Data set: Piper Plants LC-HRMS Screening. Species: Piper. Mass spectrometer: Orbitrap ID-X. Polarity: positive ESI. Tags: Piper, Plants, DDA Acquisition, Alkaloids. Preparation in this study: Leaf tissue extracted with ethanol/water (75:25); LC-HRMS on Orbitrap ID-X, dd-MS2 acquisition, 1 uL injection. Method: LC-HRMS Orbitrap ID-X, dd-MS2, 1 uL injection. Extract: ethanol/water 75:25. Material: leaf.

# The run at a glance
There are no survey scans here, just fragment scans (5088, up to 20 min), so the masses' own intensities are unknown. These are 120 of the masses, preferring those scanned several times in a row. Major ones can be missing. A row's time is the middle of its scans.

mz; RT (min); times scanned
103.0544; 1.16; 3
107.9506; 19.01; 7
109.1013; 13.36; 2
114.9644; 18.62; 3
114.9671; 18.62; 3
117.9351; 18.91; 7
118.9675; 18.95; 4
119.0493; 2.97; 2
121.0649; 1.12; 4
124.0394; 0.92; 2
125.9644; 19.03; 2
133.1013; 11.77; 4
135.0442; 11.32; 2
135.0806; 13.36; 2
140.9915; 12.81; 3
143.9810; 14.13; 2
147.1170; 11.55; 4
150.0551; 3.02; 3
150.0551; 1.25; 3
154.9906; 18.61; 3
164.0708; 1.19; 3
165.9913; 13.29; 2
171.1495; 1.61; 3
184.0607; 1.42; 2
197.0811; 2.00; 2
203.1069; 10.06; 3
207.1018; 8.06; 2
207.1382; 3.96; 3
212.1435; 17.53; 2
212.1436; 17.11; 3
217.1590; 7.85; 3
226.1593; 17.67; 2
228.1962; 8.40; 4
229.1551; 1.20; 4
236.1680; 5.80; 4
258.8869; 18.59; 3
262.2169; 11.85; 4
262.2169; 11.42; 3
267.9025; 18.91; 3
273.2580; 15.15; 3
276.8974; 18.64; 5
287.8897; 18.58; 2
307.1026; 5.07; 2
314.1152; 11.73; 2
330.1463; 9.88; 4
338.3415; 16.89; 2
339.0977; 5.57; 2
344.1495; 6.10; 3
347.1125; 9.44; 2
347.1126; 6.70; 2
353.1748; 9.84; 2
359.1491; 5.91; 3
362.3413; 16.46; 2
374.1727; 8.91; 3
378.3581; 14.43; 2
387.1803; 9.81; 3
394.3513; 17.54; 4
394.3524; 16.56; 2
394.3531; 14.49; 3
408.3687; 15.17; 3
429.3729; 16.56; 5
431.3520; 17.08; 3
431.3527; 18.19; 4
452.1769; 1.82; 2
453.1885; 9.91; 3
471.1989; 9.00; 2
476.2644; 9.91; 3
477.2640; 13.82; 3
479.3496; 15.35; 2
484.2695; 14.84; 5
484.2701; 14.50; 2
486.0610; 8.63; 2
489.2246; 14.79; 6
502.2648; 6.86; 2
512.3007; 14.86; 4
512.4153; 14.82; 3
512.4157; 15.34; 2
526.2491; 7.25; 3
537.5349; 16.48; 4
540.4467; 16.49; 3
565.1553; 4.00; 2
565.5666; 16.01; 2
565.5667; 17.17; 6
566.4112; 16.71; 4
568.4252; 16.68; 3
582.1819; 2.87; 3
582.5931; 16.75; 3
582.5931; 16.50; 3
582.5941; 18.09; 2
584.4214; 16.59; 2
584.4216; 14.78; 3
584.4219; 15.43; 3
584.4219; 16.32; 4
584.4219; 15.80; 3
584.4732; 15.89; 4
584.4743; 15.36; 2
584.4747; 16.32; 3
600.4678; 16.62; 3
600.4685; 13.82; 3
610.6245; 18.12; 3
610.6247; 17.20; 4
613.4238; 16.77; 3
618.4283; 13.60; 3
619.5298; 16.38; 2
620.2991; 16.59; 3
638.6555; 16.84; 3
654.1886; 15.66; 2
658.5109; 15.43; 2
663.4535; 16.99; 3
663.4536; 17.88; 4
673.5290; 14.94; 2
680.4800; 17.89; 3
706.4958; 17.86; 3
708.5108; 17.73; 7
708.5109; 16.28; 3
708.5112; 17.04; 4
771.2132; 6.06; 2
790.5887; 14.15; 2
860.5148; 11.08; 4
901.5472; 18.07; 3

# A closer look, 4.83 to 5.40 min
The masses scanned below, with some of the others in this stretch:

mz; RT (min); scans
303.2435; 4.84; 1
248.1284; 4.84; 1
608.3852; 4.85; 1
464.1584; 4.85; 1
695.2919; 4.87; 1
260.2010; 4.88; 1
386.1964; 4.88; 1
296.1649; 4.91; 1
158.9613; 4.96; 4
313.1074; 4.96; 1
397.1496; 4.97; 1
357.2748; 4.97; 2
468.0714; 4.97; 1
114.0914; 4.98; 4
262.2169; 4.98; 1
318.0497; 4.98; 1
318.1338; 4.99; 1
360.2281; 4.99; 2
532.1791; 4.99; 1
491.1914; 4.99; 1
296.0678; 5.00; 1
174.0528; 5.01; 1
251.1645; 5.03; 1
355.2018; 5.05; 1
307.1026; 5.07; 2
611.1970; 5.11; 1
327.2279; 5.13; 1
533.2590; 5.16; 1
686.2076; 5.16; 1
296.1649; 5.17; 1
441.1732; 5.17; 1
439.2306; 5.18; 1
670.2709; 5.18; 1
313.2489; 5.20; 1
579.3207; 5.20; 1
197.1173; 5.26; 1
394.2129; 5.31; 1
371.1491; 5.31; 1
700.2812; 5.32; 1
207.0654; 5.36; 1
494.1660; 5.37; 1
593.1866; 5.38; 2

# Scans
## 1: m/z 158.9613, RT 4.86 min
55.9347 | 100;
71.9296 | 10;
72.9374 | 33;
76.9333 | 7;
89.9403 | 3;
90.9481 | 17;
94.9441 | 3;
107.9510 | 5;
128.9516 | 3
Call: Likely salt cluster ion. Estimated probability 0.80.

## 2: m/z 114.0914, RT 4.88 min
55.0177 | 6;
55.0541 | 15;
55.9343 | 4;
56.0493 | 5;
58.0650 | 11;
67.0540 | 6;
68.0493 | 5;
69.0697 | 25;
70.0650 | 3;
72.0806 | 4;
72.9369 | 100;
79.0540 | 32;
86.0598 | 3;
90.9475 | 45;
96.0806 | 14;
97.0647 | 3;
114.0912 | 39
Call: Likely formula C6H11NO ([M+H]+, ion C6H12NO+). Some main peaks are unassigned, so the spectrum may be mixed.

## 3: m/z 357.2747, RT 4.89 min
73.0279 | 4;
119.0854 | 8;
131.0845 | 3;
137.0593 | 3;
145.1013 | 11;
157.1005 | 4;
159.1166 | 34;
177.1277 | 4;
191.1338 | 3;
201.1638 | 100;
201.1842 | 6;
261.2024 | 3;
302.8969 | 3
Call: Tentative formulas, best first: C19H37N2O4+, score 0.32. Low-mass fragments fit 145.1013 C11H13+, 119.0854 C9H11+.

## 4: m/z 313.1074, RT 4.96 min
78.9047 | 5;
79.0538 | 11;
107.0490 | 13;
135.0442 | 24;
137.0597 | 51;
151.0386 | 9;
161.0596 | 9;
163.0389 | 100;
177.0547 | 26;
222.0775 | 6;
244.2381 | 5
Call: Ion formula C18H17O5+; adduct and structure open. Estimated probability 1.00.
Peak assignments:
  m/z 79.0538 C6H7+
  m/z 107.0490 C7H7O+
  m/z 135.0442 C8H7O2+ loss of C10H10O3
  m/z 137.0597 C8H9O2+ loss of C10H8O3
  m/z 151.0386 C8H7O3+ loss of C10H10O2
  m/z 161.0596 C10H9O2+ loss of C8H8O3
  m/z 163.0389 C9H7O3+ loss of C9H10O2
  m/z 177.0547 C10H9O3+ loss of C8H8O2

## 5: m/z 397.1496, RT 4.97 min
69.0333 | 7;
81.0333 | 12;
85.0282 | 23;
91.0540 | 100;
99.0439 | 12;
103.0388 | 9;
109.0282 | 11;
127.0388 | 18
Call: Ion formula C19H25O9+; adduct and structure open. Estimated probability 0.99.
Peak assignments:
  m/z 69.0333 C4H5O+
  m/z 81.0333 C5H5O+
  m/z 85.0282 C4H5O2+
  m/z 91.0540 C7H7+
  m/z 99.0439 C5H7O2+
  m/z 103.0388 C4H7O3+
  m/z 109.0282 C6H5O2+
  m/z 127.0388 C6H7O3+

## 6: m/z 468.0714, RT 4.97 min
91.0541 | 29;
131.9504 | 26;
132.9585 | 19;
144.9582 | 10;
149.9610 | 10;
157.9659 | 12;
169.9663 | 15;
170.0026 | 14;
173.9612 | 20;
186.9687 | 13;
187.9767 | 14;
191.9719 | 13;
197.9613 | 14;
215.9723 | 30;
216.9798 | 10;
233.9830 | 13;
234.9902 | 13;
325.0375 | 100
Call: Likely inorganic or metal-containing ion. Estimated probability 0.80.

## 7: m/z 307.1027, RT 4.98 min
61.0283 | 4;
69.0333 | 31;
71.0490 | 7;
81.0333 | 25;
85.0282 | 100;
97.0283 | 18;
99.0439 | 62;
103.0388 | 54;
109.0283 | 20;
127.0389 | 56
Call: Ion formula C12H19O9+; adduct and structure open. Estimated probability 1.00.
Peak assignments:
  m/z 69.0333 C4H5O+
  m/z 71.0490 C4H7O+
  m/z 81.0333 C5H5O+
  m/z 85.0282 C4H5O2+
  m/z 97.0283 C5H5O2+
  m/z 99.0439 C5H7O2+
  m/z 103.0388 C4H7O3+
  m/z 109.0283 C6H5O2+ loss of C6H14O7
  m/z 127.0389 C6H7O3+ loss of C6H12O6

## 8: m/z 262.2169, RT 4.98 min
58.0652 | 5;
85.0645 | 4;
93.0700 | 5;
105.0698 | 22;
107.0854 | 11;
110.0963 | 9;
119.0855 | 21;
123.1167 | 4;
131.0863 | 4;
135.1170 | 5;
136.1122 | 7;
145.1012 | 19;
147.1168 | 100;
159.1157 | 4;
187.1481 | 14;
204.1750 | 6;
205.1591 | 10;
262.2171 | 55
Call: Ion formula C17H28NO+; adduct and structure open. Estimated probability 0.99.
Peak assignments:
  m/z 58.0652 C3H8N+
  m/z 85.0645 C5H9O+ loss of C12H19N
  m/z 93.0700 C7H9+ loss of C10H19NO
  m/z 105.0698 C8H9+ loss of C9H19NO
  m/z 107.0854 C8H11+ loss of C9H17NO
  m/z 110.0963 C7H12N+ loss of C10H16O
  m/z 119.0855 C9H11+ loss of C8H17NO
  m/z 123.1167 C9H15+ loss of C8H13NO
  m/z 135.1170 C10H15+ loss of C7H13NO
  m/z 136.1122 C9H14N+ loss of C8H14O
  m/z 145.1012 C11H13+ loss of C6H15NO
  m/z 147.1168 C11H15+ loss of C6H13NO
  m/z 187.1481 C14H19+ loss of C3H9NO
  m/z 204.1750 C14H22N+ loss of C3H6O
  m/z 205.1591 C14H21O+ loss of C3H7N
  m/z 262.2171 C17H28NO+ (precursor)

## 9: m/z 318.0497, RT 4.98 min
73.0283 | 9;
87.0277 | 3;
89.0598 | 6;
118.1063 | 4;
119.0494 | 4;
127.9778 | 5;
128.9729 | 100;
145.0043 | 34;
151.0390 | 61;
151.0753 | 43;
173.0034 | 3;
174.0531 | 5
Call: Low-mass fragments fit 89.0598 C4H9O2+, 73.0283 C3H5O2+.

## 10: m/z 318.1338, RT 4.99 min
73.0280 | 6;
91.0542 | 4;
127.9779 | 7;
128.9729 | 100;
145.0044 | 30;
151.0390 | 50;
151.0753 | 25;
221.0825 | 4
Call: Tentative composition C17H20NO5+. Some main peaks are unassigned, so the spectrum may be mixed.

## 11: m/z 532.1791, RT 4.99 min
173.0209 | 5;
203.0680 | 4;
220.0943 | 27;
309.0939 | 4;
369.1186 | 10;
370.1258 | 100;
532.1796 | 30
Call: Tentative formulas, best first: C24H31NNaO11+, score 0.68. If right, neutral C24H31NO11, [M+Na]+. Assuming C24H31NNaO11+: peaks explained: 370.1258 C18H21NNaO6+, 369.1186 C17H21O9+, 309.0939 C13H18NaO7+, 220.0943 C10H15NNaO3+, 203.0680 C10H12NaO3+, 173.0209 C8H6NaO3+. Mass differences fit C6H10O5 to 370.1258.

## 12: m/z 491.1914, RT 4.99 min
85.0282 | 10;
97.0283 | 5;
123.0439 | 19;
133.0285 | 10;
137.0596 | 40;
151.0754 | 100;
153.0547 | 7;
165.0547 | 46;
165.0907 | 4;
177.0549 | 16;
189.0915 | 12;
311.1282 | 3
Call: Tentative formulas, best first: C25H31O10+, score 0.88. Assuming C25H31O10+: fragment formulas: 189.0915 C12H13O2+, 177.0549 C10H9O3+, 165.0907 C10H13O2+, 165.0547 C9H9O3+, 153.0547 C8H9O3+, 151.0754 C9H11O2+, 137.0596 C8H9O2+, 133.0285 C8H5O2+, 123.0439 C7H7O2+, 97.0283 C5H5O2+, 85.0282 C4H5O2+.

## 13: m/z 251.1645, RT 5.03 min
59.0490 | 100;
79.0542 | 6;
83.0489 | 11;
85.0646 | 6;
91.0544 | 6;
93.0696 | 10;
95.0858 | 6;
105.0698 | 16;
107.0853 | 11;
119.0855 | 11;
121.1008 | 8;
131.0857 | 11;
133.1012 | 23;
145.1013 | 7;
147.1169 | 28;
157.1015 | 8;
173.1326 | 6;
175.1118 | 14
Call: Ion formula C15H23O3+; adduct and structure open. Estimated probability 1.00.
Peak assignments:
  m/z 59.0490 C3H7O+ loss of C12H16O2
  m/z 79.0542 C6H7+ loss of C9H16O3
  m/z 83.0489 C5H7O+ loss of C10H16O2
  m/z 85.0646 C5H9O+ loss of C10H14O2
  m/z 91.0544 C7H7+ loss of C8H16O3
  m/z 93.0696 C7H9+ loss of C8H14O3
  m/z 95.0858 C7H11+ loss of C8H12O3
  m/z 105.0698 C8H9+ loss of C7H14O3
  m/z 107.0853 C8H11+ loss of C7H12O3
  m/z 119.0855 C9H11+ loss of C6H12O3
  m/z 121.1008 C9H13+ loss of C6H10O3
  m/z 131.0857 C10H11+ loss of C5H12O3
  m/z 133.1012 C10H13+ loss of C5H10O3
  m/z 145.1013 C11H13+ loss of C4H10O3
  m/z 147.1169 C11H15+ loss of C4H8O3
  m/z 157.1015 C12H13+
  m/z 173.1326 C13H17+ loss of C2H6O3
  m/z 175.1118 C12H15O+ loss of C3H8O2

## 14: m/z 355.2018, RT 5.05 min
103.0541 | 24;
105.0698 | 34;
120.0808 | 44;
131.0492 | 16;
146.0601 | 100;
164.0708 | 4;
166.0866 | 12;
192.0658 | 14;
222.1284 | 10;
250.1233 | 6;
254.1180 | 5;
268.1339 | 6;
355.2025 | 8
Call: Ion formula C21H27N2O3+; adduct and structure open. Estimated probability 0.99.
Peak assignments:
  m/z 103.0541 C8H7+
  m/z 105.0698 C8H9+
  m/z 120.0808 C8H10N+
  m/z 131.0492 C9H7O+
  m/z 146.0601 C9H8NO+
  m/z 166.0866 C9H12NO2+ loss of C12H15NO
  m/z 192.0658 C10H10NO3+ loss of C11H17N
  m/z 222.1284 C16H16N+ loss of C5H11NO3
  m/z 250.1233 C17H16NO+ loss of C4H11NO2
  m/z 254.1180 C16H16NO2+ loss of C5H11NO
  m/z 268.1339 C17H18NO2+ loss of C4H9NO
  m/z 355.2025 C21H27N2O3+ (precursor)

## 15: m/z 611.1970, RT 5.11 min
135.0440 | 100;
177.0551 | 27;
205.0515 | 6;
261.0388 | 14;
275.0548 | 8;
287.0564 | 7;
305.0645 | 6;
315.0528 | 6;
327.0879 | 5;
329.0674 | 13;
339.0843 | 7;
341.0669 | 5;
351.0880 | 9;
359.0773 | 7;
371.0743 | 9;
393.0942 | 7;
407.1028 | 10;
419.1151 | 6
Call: Tentative composition C28H35O15+. Estimated probability 0.89.
Peak assignments:
  m/z 135.0440 C8H7O2+
  m/z 177.0551 C10H9O3+
  m/z 261.0388 C13H9O6+
  m/z 275.0548 C14H11O6+
  m/z 305.0645 C15H13O7+
  m/z 407.1028 C12H23O15+

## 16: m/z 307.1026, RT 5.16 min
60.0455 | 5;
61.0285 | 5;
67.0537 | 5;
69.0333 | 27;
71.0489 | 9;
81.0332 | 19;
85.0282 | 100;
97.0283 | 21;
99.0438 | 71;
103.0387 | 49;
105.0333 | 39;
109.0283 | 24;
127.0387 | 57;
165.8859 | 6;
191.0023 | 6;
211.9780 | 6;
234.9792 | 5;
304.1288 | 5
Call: Ion formula C12H19O9+; adduct and structure open. Estimated probability 1.00.
Peak assignments:
  m/z 61.0285 C2H5O2+
  m/z 67.0537 C5H7+
  m/z 69.0333 C4H5O+
  m/z 71.0489 C4H7O+
  m/z 81.0332 C5H5O+
  m/z 85.0282 C4H5O2+
  m/z 97.0283 C5H5O2+
  m/z 99.0438 C5H7O2+
  m/z 103.0387 C4H7O3+
  m/z 105.0333 C7H5O+
  m/z 109.0283 C6H5O2+ loss of C6H14O7
  m/z 127.0387 C6H7O3+ loss of C6H12O6

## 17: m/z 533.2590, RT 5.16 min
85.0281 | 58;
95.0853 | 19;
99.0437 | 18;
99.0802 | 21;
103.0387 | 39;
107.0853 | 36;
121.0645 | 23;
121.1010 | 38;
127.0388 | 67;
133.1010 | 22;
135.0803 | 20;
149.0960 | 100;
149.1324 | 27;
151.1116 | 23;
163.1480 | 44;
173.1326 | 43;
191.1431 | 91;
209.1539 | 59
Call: Ion formula C25H41O12+; adduct and structure open. Estimated probability 1.00.
Peak assignments:
  m/z 85.0281 C4H5O2+
  m/z 95.0853 C7H11+
  m/z 99.0437 C5H7O2+
  m/z 99.0802 C6H11O+
  m/z 103.0387 C4H7O3+
  m/z 107.0853 C8H11+
  m/z 121.0645 C8H9O+
  m/z 121.1010 C9H13+
  m/z 127.0388 C6H7O3+
  m/z 133.1010 C10H13+
  m/z 135.0803 C9H11O+
  m/z 149.0960 C10H13O+
  m/z 149.1324 C11H17+
  m/z 151.1116 C10H15O+
  m/z 163.1480 C12H19+
  m/z 173.1326 C13H17+
  m/z 191.1431 C13H19O+
  m/z 209.1539 C13H21O2+

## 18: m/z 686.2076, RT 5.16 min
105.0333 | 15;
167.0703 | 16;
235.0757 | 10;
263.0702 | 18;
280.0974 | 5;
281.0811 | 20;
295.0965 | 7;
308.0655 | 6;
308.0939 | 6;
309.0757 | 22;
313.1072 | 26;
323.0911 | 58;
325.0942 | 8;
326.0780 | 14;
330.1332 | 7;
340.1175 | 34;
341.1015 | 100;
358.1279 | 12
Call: Tentative formulas, best first: C33H36NO15+, score 0.52. Assuming C33H36NO15+: fragments: 358.1279 C19H20NO6+, 341.1015 C19H17O6+, 340.1175 C19H18NO5+, 330.1332 C18H20NO5+, 323.0911 C19H15O5+, 313.1072 C18H17O5+, 309.0757 C18H13O5+, 295.0965 C18H15O4+, 281.0811 C17H13O4+, 280.0974 C17H14NO3+, 263.0702 C17H11O3+, 235.0757 C16H11O2+, 167.0703 C9H11O3+, 105.0333 C7H5O+.

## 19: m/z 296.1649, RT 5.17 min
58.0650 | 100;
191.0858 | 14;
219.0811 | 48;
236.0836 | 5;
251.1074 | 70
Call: Likely formula C19H22NO2 ([M]+, ion C19H22NO2+). Estimated probability 0.98. Likely class: Aporphines.
Structure candidates for C19H22NO2 [M]+, most likely first:
  COc1ccc2c(c1O)-c1cccc3c1C(C2)[N+](C)(C)CC3: 14%
  COc1cc2c3c(c1O)-c1ccccc1CC3[N+](C)(C)CC2 (in silico): 12%
  Annonamine, COc1c(O)cc2c3c1-c1ccccc1CC3[N+](C)(C)CC2: 8%
  not listed: 66%
Peak assignments:
  m/z 58.0650 C3H8N+
  m/z 191.0858 C15H11+ loss of C4H11NO2
  m/z 219.0811 C16H11O+
  m/z 251.1074 C17H15O2+ loss of C2H7N

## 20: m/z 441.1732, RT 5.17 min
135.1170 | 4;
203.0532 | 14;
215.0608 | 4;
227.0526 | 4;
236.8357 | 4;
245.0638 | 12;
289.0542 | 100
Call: Likely formula C19H30O10 ([M+Na]+, ion C19H30NaO10+). Estimated probability 0.97.
Structure candidates for C19H30O10 [M+Na]+, most likely first:
  CC(C)C1=CC(OC2OC(COC(=O)CC(=O)O)C(O)C(O)C2O)C(C)(O)CC1: 13%
  C=CC(C)(CCC=C(C)CO)OC1OC(COC(=O)CC(=O)O)C(O)C(O)C1O (in silico): 3%
  not listed: 84%
Peak assignments:
  m/z 135.1170 C10H15+
  m/z 203.0532 C6H12NaO6+
  m/z 245.0638 C8H14NaO7+ loss of C11H16O3
  m/z 289.0542 C11H13O9+ loss of C8H17NaO

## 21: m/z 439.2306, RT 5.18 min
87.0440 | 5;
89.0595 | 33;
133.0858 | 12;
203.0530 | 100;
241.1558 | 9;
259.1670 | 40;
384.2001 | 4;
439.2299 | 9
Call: Tentative composition C21H36NaO8+. Estimated probability 0.82.
Peak assignments:
  m/z 87.0440 C4H7O2+
  m/z 89.0595 C4H9O2+
  m/z 133.0858 C6H13O3+
  m/z 203.0530 C6H12NaO6+
  m/z 241.1558 C15H22NaO+ loss of C6H14O7
  m/z 259.1670 C15H24NaO2+ loss of C6H12O6
  m/z 439.2299 C21H36NaO8+ (precursor)

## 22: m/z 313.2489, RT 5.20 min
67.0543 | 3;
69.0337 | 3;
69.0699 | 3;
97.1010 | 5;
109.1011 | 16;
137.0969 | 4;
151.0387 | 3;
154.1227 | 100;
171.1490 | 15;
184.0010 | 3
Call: Ion formula C17H33N2O3+; adduct and structure open. Estimated probability 0.95.
Peak assignments:
  m/z 97.1010 C7H13+
  m/z 109.1011 C8H13+
  m/z 154.1227 C9H16NO+ loss of C8H17NO2
  m/z 171.1490 C9H19N2O+ loss of C8H14O2

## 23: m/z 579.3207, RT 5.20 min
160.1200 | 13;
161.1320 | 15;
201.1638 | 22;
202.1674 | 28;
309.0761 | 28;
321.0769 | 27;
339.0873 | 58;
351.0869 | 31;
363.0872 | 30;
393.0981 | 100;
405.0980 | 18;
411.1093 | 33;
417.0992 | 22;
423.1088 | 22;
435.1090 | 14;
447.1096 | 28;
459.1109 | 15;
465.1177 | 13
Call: Low-mass fragments fit 161.1320 C12H17+.

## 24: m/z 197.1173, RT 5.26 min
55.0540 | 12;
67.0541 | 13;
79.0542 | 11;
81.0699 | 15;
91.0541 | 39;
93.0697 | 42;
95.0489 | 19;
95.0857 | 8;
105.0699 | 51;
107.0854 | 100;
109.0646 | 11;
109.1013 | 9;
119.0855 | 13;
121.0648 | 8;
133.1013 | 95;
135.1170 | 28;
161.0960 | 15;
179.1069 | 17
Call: Likely formula C11H16O3 ([M+H]+, ion C11H17O3+). Estimated probability 0.94.
Structure candidates for C11H16O3 [M+H]+, most likely first:
  Loliolide, CC1(C)CC(O)CC2(C)OC(=O)C=C12: 28%
  9-ethyl-8-hydroxy-4-oxatricyclo[5.2.1.02,6]decan-3-one, CCC1C(O)C2CC1C1C(=O)OCC21: 9%
  8-hydroxy-5,5-dimethyl-4-oxatricyclo[5.2.1.02,6]decan-3-one, CC1(C)OC(=O)C2C3CC(O)C(C3)C21: 7%
  8-ethyl-9-hydroxy-4-oxatricyclo[5.2.1.02,6]decan-3-one, CCC1C(O)C2CC1C1COC(=O)C21: 6%
  not listed: 50%
Peak assignments:
  m/z 55.0540 C4H7+ loss of C7H10O3
  m/z 67.0541 C5H7+ loss of C6H10O3
  m/z 79.0542 C6H7+ loss of C5H10O3
  m/z 81.0699 C6H9+ loss of C5H8O3
  m/z 91.0541 C7H7+ loss of C4H10O3
  m/z 93.0697 C7H9+ loss of C4H8O3
  m/z 95.0489 C6H7O+ loss of C5H10O2
  m/z 95.0857 C7H11+ loss of C4H6O3
  m/z 105.0699 C8H9+ loss of C3H8O3
  m/z 107.0854 C8H11+ loss of C3H6O3
  m/z 109.0646 C7H9O+ loss of C4H8O2
  m/z 109.1013 C8H13+ loss of C3H4O3
  m/z 119.0855 C9H11+ loss of C2H6O3
  m/z 121.0648 C8H9O+ loss of C3H8O2
  m/z 133.1013 C10H13+ loss of CH2O2 + H2O
  m/z 135.1170 C10H15+ loss of CH2O3
  m/z 161.0960 C11H13O+ loss of 2 H2O
  m/z 179.1069 C11H15O2+ loss of H2O

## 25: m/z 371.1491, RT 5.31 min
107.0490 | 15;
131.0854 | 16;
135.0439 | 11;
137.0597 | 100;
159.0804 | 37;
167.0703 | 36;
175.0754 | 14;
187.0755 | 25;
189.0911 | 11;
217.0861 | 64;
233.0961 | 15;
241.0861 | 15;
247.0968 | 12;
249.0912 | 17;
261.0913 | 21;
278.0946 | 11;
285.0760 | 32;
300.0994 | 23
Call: Ion formula C21H23O6+; adduct and structure open. Estimated probability 0.99.
Peak assignments:
  m/z 107.0490 C7H7O+
  m/z 131.0854 C10H11+
  m/z 135.0439 C8H7O2+
  m/z 137.0597 C8H9O2+
  m/z 159.0804 C11H11O+
  m/z 167.0703 C9H11O3+
  m/z 175.0754 C11H11O2+ loss of C10H12O4
  m/z 187.0755 C12H11O2+ loss of C9H12O4
  m/z 189.0911 C12H13O2+ loss of C9H10O4
  m/z 217.0861 C13H13O3+ loss of C8H10O3
  m/z 233.0961 C17H13O+ loss of C4H10O5
  m/z 241.0861 C15H13O3+ loss of C6H10O3
  m/z 247.0968 C14H15O4+ loss of C7H8O2
  m/z 249.0912 C17H13O2+ loss of C4H10O4
  m/z 261.0913 C18H13O2+
  m/z 285.0760 C16H13O5+ loss of C5H10O
  m/z 300.0994 C17H16O5+•

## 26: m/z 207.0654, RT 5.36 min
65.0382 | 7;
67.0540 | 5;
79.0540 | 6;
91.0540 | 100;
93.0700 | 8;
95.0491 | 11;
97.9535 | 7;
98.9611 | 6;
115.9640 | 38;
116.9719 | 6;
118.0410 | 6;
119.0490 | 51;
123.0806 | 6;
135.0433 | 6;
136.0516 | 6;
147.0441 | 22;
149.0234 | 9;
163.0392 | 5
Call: Likely Sinapic acid, COc1cc(C=CC(=O)O)cc(OC)c1O (C11H12O5, [M+H-H2O]+). Estimated probability 0.90.
Structure candidates for C11H12O5 [M+H-H2O]+, most likely first:
  Sinapic acid, COc1cc(C=CC(=O)O)cc(OC)c1O: 90%
  not listed: 10%
Peak assignments:
  m/z 65.0382 C5H5+ loss of C6H6O4
  m/z 67.0540 C5H7+ loss of C6H4O4
  m/z 79.0540 C6H7+ loss of C5H4O4
  m/z 91.0540 C7H7+ benzyl/tropylium
  m/z 93.0700 C7H9+ loss of C4H2O4
  m/z 95.0491 C6H7O+ loss of C5H4O3
  m/z 119.0490 C8H7O+ loss of C3H4O3
  m/z 123.0806 C8H11O+ loss of C3O3
  m/z 135.0433 C8H7O2+ loss of C3H4O2
  m/z 147.0441 C9H7O2+ coumaroyl acylium
  m/z 149.0234 C8H5O3+ loss of C3H6O
  m/z 163.0392 C9H7O3+ caffeoyl acylium

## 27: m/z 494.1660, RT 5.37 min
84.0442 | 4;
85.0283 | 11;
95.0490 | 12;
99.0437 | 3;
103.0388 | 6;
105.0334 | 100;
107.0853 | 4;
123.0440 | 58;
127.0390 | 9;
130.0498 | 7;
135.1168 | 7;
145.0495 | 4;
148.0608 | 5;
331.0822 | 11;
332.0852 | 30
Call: Ion formula C23H28NO11+; adduct and structure open. Estimated probability 0.93.
Peak assignments:
  m/z 85.0283 C4H5O2+
  m/z 95.0490 C6H7O+
  m/z 103.0388 C4H7O3+
  m/z 105.0334 C7H5O+
  m/z 123.0440 C7H7O2+
  m/z 127.0390 C6H7O3+
  m/z 135.1168 C10H15+
  m/z 145.0495 C6H9O4+

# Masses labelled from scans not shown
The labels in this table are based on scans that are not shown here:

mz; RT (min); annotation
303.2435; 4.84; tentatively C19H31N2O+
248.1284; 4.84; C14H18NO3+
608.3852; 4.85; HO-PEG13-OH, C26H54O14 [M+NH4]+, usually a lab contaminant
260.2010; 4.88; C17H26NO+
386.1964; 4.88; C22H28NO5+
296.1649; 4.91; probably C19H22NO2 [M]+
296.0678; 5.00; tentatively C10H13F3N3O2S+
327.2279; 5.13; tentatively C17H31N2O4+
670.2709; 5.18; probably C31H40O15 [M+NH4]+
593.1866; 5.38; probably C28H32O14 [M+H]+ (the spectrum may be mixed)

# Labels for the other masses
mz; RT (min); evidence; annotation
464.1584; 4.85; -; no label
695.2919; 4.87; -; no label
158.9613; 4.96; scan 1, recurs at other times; probably a salt cluster ion (perhaps background, or a peak's tail)
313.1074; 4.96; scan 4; C18H17O5+
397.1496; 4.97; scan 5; C19H25O9+
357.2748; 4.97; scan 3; no label
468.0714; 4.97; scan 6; probably an inorganic or metal-containing ion
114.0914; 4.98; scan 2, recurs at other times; probably C6H11NO [M+H]+ (the spectrum may be mixed) (perhaps background, or a peak's tail)
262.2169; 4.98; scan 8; C17H28NO+
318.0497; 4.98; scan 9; no label
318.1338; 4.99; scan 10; tentatively C17H20NO5+ (the spectrum may be mixed)
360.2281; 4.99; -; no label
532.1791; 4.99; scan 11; no label
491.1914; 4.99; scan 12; no label
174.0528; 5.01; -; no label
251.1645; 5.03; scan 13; C15H23O3+
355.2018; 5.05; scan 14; C21H27N2O3+
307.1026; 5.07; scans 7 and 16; C12H19O9+
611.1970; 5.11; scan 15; tentatively C28H35O15+
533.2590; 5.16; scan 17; C25H41O12+
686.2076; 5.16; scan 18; no label
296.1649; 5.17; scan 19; probably C19H22NO2 [M]+
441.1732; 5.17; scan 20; probably C19H30O10 [M+Na]+
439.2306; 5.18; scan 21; tentatively C21H36NaO8+
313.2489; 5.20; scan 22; C17H33N2O3+
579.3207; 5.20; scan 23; no label
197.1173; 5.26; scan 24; probably C11H16O3 [M+H]+
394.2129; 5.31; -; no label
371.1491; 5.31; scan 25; C21H23O6+
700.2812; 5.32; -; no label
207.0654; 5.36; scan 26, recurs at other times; likely Sinapic acid, C11H12O5 [M+H-H2O]+ (perhaps background, or a peak's tail)
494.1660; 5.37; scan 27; C23H28NO11+